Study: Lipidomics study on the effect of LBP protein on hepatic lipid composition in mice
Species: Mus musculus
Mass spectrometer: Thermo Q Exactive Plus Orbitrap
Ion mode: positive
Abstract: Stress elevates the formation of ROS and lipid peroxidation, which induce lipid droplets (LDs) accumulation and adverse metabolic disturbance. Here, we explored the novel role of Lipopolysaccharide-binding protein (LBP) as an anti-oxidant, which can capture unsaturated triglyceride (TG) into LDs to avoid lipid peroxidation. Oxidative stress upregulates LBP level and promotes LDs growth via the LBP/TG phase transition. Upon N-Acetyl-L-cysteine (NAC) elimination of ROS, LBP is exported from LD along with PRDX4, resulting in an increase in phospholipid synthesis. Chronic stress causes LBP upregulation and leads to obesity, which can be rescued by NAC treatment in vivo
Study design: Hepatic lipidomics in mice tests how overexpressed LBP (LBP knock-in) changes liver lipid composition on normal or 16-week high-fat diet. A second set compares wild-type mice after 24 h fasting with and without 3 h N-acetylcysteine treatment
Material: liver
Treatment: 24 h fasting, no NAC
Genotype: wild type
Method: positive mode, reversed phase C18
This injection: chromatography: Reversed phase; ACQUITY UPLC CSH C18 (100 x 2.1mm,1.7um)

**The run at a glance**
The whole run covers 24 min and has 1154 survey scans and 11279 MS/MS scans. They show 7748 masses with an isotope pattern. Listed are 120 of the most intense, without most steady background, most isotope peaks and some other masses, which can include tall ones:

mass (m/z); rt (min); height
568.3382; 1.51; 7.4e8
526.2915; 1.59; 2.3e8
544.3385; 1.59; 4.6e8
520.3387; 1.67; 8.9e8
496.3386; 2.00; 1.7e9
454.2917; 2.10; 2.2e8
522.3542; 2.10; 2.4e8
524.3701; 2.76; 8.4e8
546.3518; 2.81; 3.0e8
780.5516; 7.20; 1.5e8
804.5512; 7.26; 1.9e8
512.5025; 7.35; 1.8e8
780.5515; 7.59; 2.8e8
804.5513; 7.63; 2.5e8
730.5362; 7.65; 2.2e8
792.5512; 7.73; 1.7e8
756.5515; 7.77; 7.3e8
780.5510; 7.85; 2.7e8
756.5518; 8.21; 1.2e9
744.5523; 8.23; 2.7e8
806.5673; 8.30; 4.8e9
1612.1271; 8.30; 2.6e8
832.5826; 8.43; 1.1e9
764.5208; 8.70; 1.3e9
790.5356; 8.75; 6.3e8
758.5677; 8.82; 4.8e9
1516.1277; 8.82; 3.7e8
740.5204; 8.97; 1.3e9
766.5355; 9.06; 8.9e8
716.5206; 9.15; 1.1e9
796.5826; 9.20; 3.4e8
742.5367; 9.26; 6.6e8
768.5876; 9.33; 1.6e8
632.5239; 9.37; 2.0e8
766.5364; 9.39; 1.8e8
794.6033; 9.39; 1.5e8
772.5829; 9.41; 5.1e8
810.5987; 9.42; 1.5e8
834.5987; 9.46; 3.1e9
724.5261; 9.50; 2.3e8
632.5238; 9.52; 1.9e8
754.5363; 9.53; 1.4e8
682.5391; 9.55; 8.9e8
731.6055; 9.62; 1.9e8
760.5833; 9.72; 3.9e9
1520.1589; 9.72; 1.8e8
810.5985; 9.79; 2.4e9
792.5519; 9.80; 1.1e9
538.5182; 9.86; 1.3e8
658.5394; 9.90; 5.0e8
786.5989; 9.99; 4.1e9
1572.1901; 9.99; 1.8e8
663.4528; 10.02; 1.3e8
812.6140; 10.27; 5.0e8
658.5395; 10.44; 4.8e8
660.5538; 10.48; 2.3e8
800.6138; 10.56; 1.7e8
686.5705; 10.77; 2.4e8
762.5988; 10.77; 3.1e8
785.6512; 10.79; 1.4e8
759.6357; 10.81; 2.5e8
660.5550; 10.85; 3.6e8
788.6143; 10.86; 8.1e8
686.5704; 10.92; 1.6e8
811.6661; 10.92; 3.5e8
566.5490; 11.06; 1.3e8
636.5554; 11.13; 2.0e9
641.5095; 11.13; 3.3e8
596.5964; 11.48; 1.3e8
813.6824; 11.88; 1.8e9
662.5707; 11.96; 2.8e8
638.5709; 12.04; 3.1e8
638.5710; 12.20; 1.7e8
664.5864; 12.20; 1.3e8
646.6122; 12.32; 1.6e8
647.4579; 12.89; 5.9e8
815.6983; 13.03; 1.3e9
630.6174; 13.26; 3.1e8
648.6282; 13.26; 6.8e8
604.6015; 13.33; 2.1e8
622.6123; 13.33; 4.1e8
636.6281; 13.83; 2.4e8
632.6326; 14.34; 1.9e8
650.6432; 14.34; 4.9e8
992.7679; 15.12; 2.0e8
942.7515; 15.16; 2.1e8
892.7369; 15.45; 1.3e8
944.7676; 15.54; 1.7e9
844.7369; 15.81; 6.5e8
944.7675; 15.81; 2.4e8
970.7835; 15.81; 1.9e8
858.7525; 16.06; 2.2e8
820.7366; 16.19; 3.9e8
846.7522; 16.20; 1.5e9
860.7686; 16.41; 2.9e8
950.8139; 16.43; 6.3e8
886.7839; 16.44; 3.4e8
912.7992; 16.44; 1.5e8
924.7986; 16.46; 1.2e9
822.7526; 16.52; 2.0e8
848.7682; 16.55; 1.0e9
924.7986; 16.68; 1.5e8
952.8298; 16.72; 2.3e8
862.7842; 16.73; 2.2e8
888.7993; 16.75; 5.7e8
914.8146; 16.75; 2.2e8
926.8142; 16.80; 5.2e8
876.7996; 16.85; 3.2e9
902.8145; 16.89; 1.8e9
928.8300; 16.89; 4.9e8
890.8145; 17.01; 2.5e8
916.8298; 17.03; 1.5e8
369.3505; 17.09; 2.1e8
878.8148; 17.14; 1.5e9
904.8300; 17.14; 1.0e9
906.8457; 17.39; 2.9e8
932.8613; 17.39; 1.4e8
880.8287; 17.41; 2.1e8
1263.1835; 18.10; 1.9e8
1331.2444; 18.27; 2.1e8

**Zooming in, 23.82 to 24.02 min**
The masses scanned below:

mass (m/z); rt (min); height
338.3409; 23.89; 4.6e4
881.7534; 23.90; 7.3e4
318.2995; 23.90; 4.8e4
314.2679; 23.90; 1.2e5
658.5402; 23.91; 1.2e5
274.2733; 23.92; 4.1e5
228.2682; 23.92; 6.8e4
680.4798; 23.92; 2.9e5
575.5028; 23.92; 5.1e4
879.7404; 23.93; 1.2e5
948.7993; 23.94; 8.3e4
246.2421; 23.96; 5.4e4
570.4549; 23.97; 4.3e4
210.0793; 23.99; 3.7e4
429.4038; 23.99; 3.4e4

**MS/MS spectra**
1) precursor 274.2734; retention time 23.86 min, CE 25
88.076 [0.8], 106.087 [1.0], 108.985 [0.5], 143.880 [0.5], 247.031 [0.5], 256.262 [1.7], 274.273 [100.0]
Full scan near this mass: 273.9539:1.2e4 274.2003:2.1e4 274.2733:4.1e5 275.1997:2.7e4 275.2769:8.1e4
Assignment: Composition C16H36NO2+; not identified further.

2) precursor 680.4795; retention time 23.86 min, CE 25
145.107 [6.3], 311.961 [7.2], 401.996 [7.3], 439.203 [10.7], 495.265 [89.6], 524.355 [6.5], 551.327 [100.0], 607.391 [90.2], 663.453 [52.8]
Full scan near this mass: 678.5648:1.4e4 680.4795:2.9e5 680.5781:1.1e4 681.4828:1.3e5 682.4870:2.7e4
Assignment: [M+NH4]+ of C42H63O4P; probably Tris(2,4-di-tert-butylphenyl)phosphate, CC(C)(C)c1ccc(OP(=O)(Oc2ccc(C(C)(C)C)cc2C(C)(C)C)Oc2ccc(C(C)(C)C)cc2C(C)(C)C)c(C(C)(C)C)c1 or a near isomer. Class: Organic phosphoric acids and derivatives.
Peaks:
663.453 = C42H64O4P+
607.391 = C38H56O4P+
551.327 = C34H48O4P+
495.265 = C30H40O4P+
439.203 = C26H32O4P+
Candidates for C42H63O4P [M+NH4]+, with the chance of each:
Tris(2,4-di-tert-butylphenyl)phosphate, CC(C)(C)c1ccc(OP(=O)(Oc2ccc(C(C)(C)C)cc2C(C)(C)C)Oc2ccc(C(C)(C)C)cc2C(C)(C)C)c(C(C)(C)C)c1 0.36
tris(3,5-ditert-butylphenyl) phosphate, CC(C)(C)c1cc(OP(=O)(Oc2cc(C(C)(C)C)cc(C(C)(C)C)c2)Oc2cc(C(C)(C)C)cc(C(C)(C)C)c2)cc(C(C)(C)C)c1 0.04
not listed 0.60

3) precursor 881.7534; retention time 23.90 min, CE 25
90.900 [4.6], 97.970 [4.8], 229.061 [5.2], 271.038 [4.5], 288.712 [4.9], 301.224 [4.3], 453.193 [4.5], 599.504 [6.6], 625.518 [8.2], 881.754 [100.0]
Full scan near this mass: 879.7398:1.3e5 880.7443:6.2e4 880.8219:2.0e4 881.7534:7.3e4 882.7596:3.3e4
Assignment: Composition C55H102NaO6+; not identified further. This scan alone may not settle the call.

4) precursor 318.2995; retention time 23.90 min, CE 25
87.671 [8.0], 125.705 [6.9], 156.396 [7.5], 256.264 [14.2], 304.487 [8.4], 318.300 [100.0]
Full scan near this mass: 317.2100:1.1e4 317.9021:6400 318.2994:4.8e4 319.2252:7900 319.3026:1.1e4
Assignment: Composition C18H40NO3+; not identified further. This scan alone may not settle the call.

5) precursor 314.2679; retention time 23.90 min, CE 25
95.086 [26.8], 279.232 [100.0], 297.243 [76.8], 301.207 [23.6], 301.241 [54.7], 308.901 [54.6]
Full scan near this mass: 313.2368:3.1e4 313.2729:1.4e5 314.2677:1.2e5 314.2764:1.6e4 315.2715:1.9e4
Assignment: C18H36NO3+; most likely C18H32O3 as [M+NH4]+. No structure assigned.
Peaks:
297.243 = C18H33O3+
279.232 = C18H31O2+
95.086 = C7H11+

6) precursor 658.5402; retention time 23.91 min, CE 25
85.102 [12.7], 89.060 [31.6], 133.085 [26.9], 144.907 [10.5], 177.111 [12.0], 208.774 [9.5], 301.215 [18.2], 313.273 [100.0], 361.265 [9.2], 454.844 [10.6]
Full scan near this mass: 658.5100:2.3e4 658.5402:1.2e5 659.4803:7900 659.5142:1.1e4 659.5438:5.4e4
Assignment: Composition C41H72NO5+; not identified further. This scan alone may not settle the call.

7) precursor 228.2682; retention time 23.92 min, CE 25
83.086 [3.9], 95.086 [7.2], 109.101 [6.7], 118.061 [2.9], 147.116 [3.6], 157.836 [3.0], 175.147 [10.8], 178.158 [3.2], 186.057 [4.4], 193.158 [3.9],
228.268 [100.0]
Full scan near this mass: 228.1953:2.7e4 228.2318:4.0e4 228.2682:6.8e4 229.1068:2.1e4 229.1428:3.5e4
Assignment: Tentative composition C15H34N+. This scan alone may not settle the call. The spectrum may be mixed.

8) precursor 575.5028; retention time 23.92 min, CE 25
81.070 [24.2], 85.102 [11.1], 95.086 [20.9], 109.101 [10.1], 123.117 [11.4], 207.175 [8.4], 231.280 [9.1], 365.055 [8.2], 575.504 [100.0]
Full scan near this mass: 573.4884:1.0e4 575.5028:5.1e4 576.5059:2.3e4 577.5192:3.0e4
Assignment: Tentative composition C37H67O4+. Class: Glycerolipids.
Peaks:
575.504 = C37H67O4+ precursor
207.175 = C14H23O+
123.117 = C9H15+
109.101 = C8H13+
95.086 = C7H11+
85.102 = C6H13+
81.070 = C6H9+

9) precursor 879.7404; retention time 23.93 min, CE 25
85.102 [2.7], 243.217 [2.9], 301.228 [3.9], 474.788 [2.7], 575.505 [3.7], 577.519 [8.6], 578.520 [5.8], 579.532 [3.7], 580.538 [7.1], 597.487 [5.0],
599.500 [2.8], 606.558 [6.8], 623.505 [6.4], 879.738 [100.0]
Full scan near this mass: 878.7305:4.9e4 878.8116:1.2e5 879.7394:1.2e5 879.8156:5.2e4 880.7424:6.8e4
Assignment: Composition C55H100NaO6+; not identified further. This scan alone may not settle the call.

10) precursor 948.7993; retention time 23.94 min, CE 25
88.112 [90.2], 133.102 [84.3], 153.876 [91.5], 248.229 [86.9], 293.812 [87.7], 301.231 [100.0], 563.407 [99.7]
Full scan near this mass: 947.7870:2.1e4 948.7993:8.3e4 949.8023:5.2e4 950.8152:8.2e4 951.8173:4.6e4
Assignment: Tentative composition C61H106NO6+.

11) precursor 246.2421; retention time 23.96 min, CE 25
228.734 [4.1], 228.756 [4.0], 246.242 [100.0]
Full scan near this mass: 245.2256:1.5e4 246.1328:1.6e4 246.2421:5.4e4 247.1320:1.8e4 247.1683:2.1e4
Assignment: Composition C14H32NO2+; not identified further. This scan alone may not settle the call.

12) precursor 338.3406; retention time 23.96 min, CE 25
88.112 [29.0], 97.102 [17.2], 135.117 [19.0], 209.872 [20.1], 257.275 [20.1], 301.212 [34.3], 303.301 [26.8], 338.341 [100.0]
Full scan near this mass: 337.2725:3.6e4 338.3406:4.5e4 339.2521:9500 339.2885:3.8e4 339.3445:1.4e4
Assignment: Composition C22H44NO+; not identified further. This scan alone may not settle the call.

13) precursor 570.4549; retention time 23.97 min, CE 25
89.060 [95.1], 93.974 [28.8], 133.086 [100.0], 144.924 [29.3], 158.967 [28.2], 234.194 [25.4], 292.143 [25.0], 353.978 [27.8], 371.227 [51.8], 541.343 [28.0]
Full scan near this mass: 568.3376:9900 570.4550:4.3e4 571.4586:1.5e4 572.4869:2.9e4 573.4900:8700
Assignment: C29H64NO9+; most likely C29H60O9 as [M+NH4]+. No structure assigned. Class: Organooxygen compounds. This scan alone may not settle the call.
Peaks:
371.227 = C16H35O9+
133.086 = C6H13O3+
89.060 = C4H9O2+
Candidates for C29H60O9 [M+NH4]+, with the chance of each:
CCCCCCCCCCCC(C)OCCOCCOCCOCCOCCOCCOCCOCCO 0.23
CCCCCCCCCCCCCOCCOCCOCCOCCOCCOCCOCCOCCO 0.13
CCCCCCCCCCC(CC)OCCOCCOCCOCCOCCOCCOCCOCCO (in silico) 0.03
CCCCCCC(CCCCCC)OCCOCCOCCOCCOCCOCCOCCOCCO (in silico) 0.03
not listed 0.58

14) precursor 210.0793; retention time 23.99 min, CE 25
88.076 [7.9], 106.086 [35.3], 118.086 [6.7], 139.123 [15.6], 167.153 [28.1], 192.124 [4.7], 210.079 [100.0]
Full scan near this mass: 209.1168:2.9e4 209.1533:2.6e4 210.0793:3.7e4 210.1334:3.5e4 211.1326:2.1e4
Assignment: Tentative composition C7H16NO4S+. This spectrum alone may not be enough to confirm it. The spectrum may be mixed.
Peaks:
210.079 = C7H16NO4S+ precursor
118.086 = C5H12NO2+
106.086 = C4H12NO2+
88.076 = C4H10NO+
Candidates, with the chance of each:
3-[bis(2-hydroxyethyl)amino]propane-1-sulfonic acid, O=S(=O)(O)CCCN(CCO)CCO as [M+H-H2O]+ 0.12
3[N-Morpholino]propane sulfonic acid, O=S(=O)(O)CCCN1CCOCC1 as [M+H]+ 0.03
not listed 0.85

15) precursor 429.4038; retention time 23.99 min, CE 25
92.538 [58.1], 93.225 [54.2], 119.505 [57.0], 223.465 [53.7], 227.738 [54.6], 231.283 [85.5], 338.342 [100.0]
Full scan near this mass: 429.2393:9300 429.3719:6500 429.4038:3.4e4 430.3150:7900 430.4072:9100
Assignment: Tentative composition C25H53N2O3+. Some main peaks are unassigned, so the spectrum may be mixed.

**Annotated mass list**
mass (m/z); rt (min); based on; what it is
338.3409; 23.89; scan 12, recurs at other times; probably C22H44NO+ (perhaps background, or a peak's tail)
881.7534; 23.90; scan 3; probably C55H102NaO6+
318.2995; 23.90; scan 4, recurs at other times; probably C18H40NO3+ (perhaps background, or a peak's tail)
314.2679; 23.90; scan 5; probably C18H32O3 [M+NH4]+
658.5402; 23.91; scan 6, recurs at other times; probably C41H72NO5+ (perhaps background, or a peak's tail)
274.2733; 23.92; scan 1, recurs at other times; probably C16H36NO2+ (perhaps background, or a peak's tail)
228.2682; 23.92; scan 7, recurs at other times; tentatively C15H34N+ (the spectrum may be mixed) (perhaps background, or a peak's tail)
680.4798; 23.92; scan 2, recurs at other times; likely Tris(2,4-di-tert-butylphenyl)phosphate or an isomer, C42H63O4P [M+NH4]+, usually a lab contaminant (perhaps background, or a peak's tail)
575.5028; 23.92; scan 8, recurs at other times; tentatively C37H67O4+ (perhaps background, or a peak's tail)
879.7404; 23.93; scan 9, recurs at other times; probably C55H100NaO6+ (perhaps background, or a peak's tail)
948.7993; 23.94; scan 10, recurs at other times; tentatively C61H106NO6+ (perhaps background, or a peak's tail)
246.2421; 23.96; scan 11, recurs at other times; probably C14H32NO2+ (perhaps background, or a peak's tail)
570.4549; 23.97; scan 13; probably C29H60O9 [M+NH4]+
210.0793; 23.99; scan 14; tentatively C7H16NO4S+ (the spectrum may be mixed)
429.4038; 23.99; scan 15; tentatively C25H53N2O3+ (the spectrum may be mixed)